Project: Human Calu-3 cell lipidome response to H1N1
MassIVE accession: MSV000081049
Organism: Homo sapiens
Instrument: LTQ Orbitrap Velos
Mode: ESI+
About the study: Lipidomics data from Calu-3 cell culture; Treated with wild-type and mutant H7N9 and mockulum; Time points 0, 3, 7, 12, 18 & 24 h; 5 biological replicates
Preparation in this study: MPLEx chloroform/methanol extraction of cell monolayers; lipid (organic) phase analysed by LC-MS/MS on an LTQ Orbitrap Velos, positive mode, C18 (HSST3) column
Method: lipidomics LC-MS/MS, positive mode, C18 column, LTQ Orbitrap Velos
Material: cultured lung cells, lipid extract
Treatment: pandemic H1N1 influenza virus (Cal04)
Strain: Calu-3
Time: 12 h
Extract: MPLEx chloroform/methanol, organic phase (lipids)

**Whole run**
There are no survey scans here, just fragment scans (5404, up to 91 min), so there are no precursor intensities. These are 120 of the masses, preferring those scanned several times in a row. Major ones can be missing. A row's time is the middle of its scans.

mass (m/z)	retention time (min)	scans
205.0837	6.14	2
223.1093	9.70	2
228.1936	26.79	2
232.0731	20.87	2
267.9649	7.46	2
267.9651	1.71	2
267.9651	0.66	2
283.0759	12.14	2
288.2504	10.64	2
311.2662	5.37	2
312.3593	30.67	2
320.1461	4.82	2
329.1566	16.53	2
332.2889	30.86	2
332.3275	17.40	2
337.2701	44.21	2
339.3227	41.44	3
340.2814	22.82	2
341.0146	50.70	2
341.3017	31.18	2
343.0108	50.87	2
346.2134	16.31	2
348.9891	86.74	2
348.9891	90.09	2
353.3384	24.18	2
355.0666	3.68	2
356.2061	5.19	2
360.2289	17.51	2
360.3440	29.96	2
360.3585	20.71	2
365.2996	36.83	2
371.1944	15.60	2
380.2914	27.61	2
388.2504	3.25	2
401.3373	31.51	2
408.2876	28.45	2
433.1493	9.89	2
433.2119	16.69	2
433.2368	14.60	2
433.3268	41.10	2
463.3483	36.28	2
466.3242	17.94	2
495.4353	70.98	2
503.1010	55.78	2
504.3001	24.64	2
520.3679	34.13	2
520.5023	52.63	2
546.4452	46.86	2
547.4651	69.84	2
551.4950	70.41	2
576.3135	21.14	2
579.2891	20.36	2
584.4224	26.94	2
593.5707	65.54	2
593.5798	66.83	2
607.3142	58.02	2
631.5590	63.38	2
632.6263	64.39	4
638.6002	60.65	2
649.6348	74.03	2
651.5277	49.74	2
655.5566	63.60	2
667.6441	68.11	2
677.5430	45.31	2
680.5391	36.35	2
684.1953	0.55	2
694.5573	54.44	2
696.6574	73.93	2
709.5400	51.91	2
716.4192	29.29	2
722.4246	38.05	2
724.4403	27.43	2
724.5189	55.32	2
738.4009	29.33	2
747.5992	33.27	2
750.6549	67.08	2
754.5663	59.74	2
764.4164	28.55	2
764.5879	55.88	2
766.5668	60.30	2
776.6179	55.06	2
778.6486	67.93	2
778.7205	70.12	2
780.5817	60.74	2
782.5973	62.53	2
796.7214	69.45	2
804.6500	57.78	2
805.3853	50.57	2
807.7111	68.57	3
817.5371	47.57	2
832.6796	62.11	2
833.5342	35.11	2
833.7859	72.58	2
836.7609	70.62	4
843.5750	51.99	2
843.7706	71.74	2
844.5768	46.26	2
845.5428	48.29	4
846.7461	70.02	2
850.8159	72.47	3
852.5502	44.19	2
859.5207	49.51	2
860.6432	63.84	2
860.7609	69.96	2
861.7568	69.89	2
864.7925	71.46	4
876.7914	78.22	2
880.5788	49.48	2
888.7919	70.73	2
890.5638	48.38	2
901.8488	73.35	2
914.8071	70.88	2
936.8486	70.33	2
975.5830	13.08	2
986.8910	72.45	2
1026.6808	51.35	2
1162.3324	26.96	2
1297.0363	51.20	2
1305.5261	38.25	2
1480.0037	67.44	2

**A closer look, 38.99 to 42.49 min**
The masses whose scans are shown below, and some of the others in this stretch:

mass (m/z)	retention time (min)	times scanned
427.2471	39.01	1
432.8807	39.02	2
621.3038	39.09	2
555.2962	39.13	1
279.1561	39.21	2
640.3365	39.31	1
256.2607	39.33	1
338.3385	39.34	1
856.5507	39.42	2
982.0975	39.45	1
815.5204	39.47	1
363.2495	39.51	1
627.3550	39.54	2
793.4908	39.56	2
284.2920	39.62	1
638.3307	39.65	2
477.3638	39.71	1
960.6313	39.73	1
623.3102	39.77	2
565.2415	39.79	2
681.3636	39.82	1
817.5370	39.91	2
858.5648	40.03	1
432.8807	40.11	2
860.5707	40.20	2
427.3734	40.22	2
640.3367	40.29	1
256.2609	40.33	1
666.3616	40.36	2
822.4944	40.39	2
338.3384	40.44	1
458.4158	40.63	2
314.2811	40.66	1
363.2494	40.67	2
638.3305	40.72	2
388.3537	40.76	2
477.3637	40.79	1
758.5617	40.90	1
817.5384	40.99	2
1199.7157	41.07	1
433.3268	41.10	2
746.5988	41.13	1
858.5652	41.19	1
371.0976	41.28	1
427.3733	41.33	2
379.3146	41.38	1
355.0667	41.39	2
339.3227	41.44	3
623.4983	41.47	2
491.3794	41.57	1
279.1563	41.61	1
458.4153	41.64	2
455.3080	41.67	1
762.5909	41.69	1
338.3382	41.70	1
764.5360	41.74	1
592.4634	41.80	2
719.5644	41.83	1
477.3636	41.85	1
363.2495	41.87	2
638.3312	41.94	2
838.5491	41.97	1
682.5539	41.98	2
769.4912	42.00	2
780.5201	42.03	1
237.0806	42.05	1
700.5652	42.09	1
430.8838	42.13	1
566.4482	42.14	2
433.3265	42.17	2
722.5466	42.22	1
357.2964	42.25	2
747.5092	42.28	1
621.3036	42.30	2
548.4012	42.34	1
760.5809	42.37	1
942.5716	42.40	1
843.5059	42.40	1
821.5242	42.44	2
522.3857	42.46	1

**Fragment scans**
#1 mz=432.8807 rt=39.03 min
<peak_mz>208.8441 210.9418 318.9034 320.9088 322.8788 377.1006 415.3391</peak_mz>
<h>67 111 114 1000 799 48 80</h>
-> Reads as inorganic or metal-containing ion. This scan alone may not settle the call.

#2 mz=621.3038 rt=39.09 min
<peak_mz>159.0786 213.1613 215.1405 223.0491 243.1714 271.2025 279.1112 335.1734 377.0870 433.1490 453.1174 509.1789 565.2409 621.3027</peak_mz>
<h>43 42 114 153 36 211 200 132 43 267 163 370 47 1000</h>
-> Ion C33H51O7P2+, likely [M+H]+ of C33H50O7P2; structure open. Class: Benzene and substituted derivatives.
Assigned peaks: m/z 159.0786 C11H11O+; m/z 213.1613 C16H21+; m/z 215.1405 C15H19O+; m/z 223.0491 C11H12O3P+; m/z 243.1714 C17H23O+; m/z 271.2025 C19H27O+; m/z 279.1112 C15H20O3P+; m/z 335.1734 C19H28O3P+; m/z 377.0870 C15H23O7P2+; m/z 433.1490 C19H31O7P2+ (C14H20 lost); m/z 453.1174 C21H27O7P2+ (C12H24 lost); m/z 509.1789 C25H35O7P2+ (C8H16 lost); m/z 565.2409 C29H43O7P2+ (C4H8 lost); m/z 621.3027 C33H51O7P2+ precursor

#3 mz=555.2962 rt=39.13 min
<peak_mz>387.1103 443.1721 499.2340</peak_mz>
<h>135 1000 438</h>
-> Ion C36H44O3P+, likely [M+H]+ of C36H43O3P; structure open. Class: Benzene and substituted derivatives.
Assigned peaks: m/z 387.1103 C24H20O3P+ (C12H24 lost); m/z 443.1721 C28H28O3P+ (C8H16 lost); m/z 499.2340 C32H36O3P+ (C4H8 lost)

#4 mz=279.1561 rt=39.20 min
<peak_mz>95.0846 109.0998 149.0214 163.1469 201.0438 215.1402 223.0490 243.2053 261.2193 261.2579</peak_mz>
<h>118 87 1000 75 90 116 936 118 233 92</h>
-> Ion C16H23O4+, likely [M+H]+ of C16H22O4; structure open.

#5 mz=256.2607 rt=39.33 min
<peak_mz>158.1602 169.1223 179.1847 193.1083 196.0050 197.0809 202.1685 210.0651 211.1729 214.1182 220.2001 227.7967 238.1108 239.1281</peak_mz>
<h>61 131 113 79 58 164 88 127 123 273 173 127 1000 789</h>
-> Composition C16H34NO+; not identified further. Possibly formed in the source. Much of the strong signal is not assigned to this ion.

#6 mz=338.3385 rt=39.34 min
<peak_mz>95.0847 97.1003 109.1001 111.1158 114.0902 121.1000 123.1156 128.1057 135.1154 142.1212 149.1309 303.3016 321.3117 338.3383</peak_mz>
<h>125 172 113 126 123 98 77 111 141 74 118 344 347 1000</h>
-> Ion C22H44NO+, likely [M+H]+ of C22H43NO; structure open. Class: Fatty Acyls.
Assigned peaks: m/z 95.0847 C7H11+; m/z 97.1003 C7H13+; m/z 109.1001 C8H13+; m/z 111.1158 C8H15+; m/z 114.0902 C6H12NO+; m/z 121.1000 C9H13+; m/z 123.1156 C9H15+; m/z 128.1057 C7H14NO+; m/z 135.1154 C10H15+; m/z 142.1212 C8H16NO+ (C14H28 lost); m/z 149.1309 C11H17+; m/z 303.3016 C22H39+ (H2O + NH3 lost); m/z 321.3117 C22H41O+ (NH3 lost); m/z 338.3383 C22H44NO+ precursor

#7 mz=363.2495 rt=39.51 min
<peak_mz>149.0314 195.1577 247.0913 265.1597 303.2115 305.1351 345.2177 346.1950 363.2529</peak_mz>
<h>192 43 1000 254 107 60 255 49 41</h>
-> Composition C22H35O4+; not identified further. This scan alone may not settle the call. Much of the strong signal is not assigned to this ion.

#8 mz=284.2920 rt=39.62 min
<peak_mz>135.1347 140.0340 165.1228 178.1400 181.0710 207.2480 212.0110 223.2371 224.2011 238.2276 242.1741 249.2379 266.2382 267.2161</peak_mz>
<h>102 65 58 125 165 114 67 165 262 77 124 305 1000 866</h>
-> Best ion formula, uncertain: C18H38NO+. Much of the strong signal is not assigned to this ion.

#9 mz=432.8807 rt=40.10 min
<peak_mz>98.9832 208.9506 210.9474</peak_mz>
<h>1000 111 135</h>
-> Reads as inorganic or metal-containing ion.

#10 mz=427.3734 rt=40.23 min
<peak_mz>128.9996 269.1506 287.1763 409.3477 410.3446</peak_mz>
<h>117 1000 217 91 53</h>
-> Composition C26H51O4+; not identified further. This scan alone may not settle the call. Much of the strong signal is not assigned to this ion.

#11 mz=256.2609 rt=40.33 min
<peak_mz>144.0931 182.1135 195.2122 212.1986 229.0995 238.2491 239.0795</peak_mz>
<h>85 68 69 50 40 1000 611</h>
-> Best ion formula, uncertain: C16H34NO+.

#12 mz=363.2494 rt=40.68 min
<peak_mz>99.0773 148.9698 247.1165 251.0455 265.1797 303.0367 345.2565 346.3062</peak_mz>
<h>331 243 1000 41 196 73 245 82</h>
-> Best ion formula, uncertain: C22H35O4+. Much of the strong signal is not assigned to this ion.

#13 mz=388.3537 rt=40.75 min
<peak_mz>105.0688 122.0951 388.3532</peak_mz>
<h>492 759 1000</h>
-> [M+H]+ of C26H45NO; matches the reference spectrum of CCCCCCCCCCCCCCCCCC(=O)NCCc1ccccc1. Branching and double-bond position are not determined by this spectrum.
Assigned peaks: m/z 105.0688 C8H9+; m/z 122.0951 C8H12N+; m/z 388.3532 C26H46NO+ precursor

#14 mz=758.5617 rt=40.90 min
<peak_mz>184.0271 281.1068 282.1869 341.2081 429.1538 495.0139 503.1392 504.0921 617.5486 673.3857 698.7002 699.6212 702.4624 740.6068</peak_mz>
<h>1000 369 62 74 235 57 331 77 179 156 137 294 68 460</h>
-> Composition C42H81NO8P+; not identified further.

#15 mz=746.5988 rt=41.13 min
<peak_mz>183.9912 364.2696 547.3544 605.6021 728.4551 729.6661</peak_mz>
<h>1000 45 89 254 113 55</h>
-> Best ion formula, uncertain: C42H85NO7P+. This scan alone may not settle the call.

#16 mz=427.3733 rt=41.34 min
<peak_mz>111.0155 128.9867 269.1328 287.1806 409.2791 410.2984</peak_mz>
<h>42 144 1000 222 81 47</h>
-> Composition C26H51O4+; not identified further. This scan alone may not settle the call. Much of the strong signal is not assigned to this ion.

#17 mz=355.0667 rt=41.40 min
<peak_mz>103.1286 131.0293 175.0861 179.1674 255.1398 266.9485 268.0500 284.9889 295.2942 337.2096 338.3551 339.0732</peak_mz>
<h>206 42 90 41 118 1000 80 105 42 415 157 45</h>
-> Reads as siloxane background ion. This scan alone may not settle the call.

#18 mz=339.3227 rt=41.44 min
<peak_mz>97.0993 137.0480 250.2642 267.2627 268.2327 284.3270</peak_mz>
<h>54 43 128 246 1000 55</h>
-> Best ion formula, uncertain: C22H43O2+. Much of the strong signal is not assigned to this ion.

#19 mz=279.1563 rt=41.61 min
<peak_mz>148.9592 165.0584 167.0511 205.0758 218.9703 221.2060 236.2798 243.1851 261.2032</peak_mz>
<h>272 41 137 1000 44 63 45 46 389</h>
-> Composition C16H23O4+; not identified further. This scan alone may not settle the call. Much of the strong signal is not assigned to this ion.

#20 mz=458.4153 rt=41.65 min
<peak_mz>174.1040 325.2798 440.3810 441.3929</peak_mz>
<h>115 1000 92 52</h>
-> Composition C27H56NO4+; not identified further. This scan alone may not settle the call. Much of the strong signal is not assigned to this ion.

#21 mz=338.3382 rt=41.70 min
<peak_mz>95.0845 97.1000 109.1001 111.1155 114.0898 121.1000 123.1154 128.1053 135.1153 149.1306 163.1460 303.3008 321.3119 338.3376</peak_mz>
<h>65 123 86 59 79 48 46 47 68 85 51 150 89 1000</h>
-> Tentatively the lipid FA 22:1 amide (C22H43NO, [M+H]+).
Assigned peaks: m/z 95.0845 C7H11+; m/z 97.1000 C7H13+; m/z 109.1001 C8H13+; m/z 111.1155 C8H15+; m/z 114.0898 C6H12NO+; m/z 121.1000 C9H13+; m/z 123.1154 C9H15+; m/z 128.1053 C7H14NO+; m/z 135.1153 C10H15+; m/z 149.1306 C11H17+; m/z 163.1460 C12H19+; m/z 303.3008 C22H39+ (H2O + NH3 lost); m/z 321.3119 C22H41O+ (NH3 lost); m/z 338.3376 C22H44NO+ precursor

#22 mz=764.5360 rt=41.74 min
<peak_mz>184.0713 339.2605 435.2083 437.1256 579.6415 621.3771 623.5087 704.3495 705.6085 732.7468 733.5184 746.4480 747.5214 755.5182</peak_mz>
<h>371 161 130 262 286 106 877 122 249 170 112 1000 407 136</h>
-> Best ion formula, uncertain: C40H79NO10P+.

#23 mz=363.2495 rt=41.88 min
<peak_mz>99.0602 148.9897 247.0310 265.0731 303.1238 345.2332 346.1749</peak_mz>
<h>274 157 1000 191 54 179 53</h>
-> Best ion formula, uncertain: C22H35O4+. Much of the strong signal is not assigned to this ion.

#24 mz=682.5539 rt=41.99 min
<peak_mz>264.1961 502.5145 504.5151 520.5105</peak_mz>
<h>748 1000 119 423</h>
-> Composition C40H76NO7+; not identified further. This scan alone may not settle the call.

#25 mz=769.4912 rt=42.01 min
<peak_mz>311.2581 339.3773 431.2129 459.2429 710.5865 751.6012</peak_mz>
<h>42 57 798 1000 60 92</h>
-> Ion C40H75NaO10P+, likely [M+Na]+ of C40H75O10P; structure open. Class: Glycerophospholipids.
Assigned peaks: m/z 431.2129 C19H37NaO7P+; m/z 459.2429 C21H41NaO7P+

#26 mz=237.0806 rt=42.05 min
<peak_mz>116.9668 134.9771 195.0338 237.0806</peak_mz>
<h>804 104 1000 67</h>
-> Reads as inorganic or metal-containing ion.

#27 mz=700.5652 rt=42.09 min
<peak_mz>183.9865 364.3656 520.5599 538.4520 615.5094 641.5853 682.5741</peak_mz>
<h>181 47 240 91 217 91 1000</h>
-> Best ion formula, uncertain: C40H78NO8+. Much of the strong signal is not assigned to this ion.

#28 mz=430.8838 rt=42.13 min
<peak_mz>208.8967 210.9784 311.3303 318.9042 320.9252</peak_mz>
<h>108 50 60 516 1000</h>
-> Reads as inorganic or metal-containing ion. This scan alone may not settle the call.

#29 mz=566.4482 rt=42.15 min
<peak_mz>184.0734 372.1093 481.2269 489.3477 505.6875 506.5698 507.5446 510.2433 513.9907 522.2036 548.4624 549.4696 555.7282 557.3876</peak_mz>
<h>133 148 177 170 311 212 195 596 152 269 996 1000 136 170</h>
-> Composition C30H65NO6P+; not identified further. This scan alone may not settle the call. Much of the strong signal is not assigned to this ion.

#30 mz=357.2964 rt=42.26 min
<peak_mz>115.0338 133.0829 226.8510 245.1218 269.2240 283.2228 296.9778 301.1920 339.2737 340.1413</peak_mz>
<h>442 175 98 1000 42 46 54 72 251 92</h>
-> Best ion formula, uncertain: C21H41O4+. Much of the strong signal is not assigned to this ion.

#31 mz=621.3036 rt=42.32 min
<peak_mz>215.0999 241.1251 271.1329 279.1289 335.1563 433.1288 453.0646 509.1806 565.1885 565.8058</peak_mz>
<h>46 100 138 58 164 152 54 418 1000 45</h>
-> Composition C33H51O7P2+; not identified further. This scan alone may not settle the call.

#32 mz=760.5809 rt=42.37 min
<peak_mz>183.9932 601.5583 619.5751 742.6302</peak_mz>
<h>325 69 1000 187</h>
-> Best ion formula, uncertain: C42H83NO8P+. This scan alone may not settle the call.

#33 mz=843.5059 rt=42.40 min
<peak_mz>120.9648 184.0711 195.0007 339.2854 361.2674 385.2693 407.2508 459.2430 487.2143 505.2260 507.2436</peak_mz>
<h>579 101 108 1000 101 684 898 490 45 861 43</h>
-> Ion C46H77NaO10P+, likely [M+Na]+ of C46H77O10P; structure open. Class: Glycerophospholipids.
Assigned peaks: m/z 195.0007 C3H9NaO6P+; m/z 339.2854 C21H39O3+; m/z 361.2674 C21H38NaO3+; m/z 385.2693 C25H37O3+; m/z 459.2430 C21H41NaO7P+; m/z 505.2260 C25H39NaO7P+; m/z 507.2436 C25H41NaO7P+

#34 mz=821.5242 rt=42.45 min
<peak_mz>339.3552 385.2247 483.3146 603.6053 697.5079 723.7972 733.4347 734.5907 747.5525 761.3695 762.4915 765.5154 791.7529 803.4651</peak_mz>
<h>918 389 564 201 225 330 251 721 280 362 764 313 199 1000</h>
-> Comes out with scan 33, and the two masses fit one molecule, C46H77O10P, as [M+Na]+ there and [M+H]+ here. So this ion is probably C46H78O10P+.

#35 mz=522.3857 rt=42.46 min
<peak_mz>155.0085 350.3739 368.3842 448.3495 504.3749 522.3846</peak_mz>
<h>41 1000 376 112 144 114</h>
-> Tentatively the lipid LPE O-22:1 (C27H56NO6P, [M+H]+).
Assigned peaks: m/z 155.0085 C3H8O5P+; m/z 350.3739 C24H48N+ (C3H9O6P lost); m/z 368.3842 C24H50NO+ (C3H7O5P lost); m/z 448.3495 C24H51NO4P+ (C3H6O2 lost); m/z 504.3749 C27H55NO5P+ (H2O lost); m/z 522.3846 C27H57NO6P+ precursor

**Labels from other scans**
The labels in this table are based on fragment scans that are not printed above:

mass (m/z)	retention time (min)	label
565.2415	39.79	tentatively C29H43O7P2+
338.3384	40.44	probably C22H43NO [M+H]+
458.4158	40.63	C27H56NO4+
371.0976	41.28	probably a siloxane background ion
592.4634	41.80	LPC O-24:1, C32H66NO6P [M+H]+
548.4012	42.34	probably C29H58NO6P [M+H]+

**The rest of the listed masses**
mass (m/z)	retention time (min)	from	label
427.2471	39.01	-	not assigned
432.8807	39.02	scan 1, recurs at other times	probably an inorganic or metal-containing ion (perhaps background, or a peak's tail)
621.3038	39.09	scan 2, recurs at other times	probably C33H50O7P2 [M+H]+ (perhaps background, or a peak's tail)
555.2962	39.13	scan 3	probably C36H43O3P [M+H]+
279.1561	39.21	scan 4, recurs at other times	probably C16H22O4 [M+H]+ (perhaps background, or a peak's tail)
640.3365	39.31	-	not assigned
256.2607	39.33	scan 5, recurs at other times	probably C16H34NO+ (the spectrum may be mixed) (perhaps background, or a peak's tail)
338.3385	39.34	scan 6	probably C22H43NO [M+H]+
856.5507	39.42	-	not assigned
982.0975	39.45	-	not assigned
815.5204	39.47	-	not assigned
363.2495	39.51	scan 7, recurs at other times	probably C22H35O4+ (the spectrum may be mixed) (perhaps background, or a peak's tail)
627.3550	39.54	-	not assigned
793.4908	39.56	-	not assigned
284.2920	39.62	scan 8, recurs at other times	tentatively C18H38NO+ (the spectrum may be mixed) (perhaps background, or a peak's tail)
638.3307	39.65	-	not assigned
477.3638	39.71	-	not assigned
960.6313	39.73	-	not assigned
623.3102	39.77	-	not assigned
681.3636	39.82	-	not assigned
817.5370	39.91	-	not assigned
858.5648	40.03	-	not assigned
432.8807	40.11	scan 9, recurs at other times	probably an inorganic or metal-containing ion (perhaps background, or a peak's tail)
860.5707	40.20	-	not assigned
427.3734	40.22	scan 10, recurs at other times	probably C26H51O4+ (the spectrum may be mixed) (perhaps background, or a peak's tail)
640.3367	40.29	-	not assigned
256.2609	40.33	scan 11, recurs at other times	tentatively C16H34NO+ (perhaps background, or a peak's tail)
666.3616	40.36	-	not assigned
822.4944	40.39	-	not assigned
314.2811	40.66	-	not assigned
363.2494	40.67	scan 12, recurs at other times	tentatively C22H35O4+ (the spectrum may be mixed) (perhaps background, or a peak's tail)
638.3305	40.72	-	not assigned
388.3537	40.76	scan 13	putatively CCCCCCCCCCCCCCCCCC(=O)NCCc1ccccc1 or an isomer, C26H45NO [M+H]+
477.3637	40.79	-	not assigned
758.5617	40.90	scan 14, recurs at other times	probably C42H81NO8P+ (perhaps background, or a peak's tail)
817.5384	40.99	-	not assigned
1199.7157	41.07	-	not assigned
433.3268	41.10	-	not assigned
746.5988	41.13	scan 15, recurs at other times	tentatively C42H85NO7P+ (perhaps background, or a peak's tail)
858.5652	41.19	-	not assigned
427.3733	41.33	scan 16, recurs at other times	probably C26H51O4+ (the spectrum may be mixed) (perhaps background, or a peak's tail)
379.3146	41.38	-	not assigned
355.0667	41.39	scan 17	probably a siloxane background ion
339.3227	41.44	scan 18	tentatively C22H43O2+ (the spectrum may be mixed)
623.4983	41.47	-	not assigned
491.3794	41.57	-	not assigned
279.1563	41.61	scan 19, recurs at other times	probably C16H23O4+ (the spectrum may be mixed) (perhaps background, or a peak's tail)
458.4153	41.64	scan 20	probably C27H56NO4+ (the spectrum may be mixed)
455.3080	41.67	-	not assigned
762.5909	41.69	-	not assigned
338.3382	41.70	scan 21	tentatively FA 22:1 amide, C22H43NO [M+H]+, usually a lab contaminant
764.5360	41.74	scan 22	tentatively C40H79NO10P+
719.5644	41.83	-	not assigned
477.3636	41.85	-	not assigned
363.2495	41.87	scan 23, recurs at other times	tentatively C22H35O4+ (the spectrum may be mixed) (perhaps background, or a peak's tail)
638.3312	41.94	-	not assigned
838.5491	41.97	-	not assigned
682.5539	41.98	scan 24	probably C40H76NO7+
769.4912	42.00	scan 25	probably C40H75O10P [M+Na]+
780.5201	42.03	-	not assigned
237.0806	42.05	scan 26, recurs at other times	probably an inorganic or metal-containing ion (perhaps background, or a peak's tail)
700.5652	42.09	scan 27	tentatively C40H78NO8+ (the spectrum may be mixed)
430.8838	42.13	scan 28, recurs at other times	probably an inorganic or metal-containing ion (perhaps background, or a peak's tail)
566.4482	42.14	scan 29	probably C30H65NO6P+ (the spectrum may be mixed)
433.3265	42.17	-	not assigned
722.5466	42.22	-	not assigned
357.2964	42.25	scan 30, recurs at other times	tentatively C21H41O4+ (the spectrum may be mixed) (perhaps background, or a peak's tail)
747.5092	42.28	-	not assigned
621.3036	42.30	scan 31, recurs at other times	probably C33H51O7P2+ (perhaps background, or a peak's tail)
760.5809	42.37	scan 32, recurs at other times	tentatively C42H83NO8P+ (perhaps background, or a peak's tail)
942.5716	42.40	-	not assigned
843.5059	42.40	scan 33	probably C46H77O10P [M+Na]+
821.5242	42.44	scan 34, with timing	probably [M+H]+ of the molecule that gives 843.5059 (C46H77O10P)
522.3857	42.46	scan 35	tentatively LPE O-22:1, C27H56NO6P [M+H]+

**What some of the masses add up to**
- At 42.40 min, 2 masses probably come from one molecule, C46H77O10P: 843.5059 [M+Na]+ and 821.5242 [M+H]+.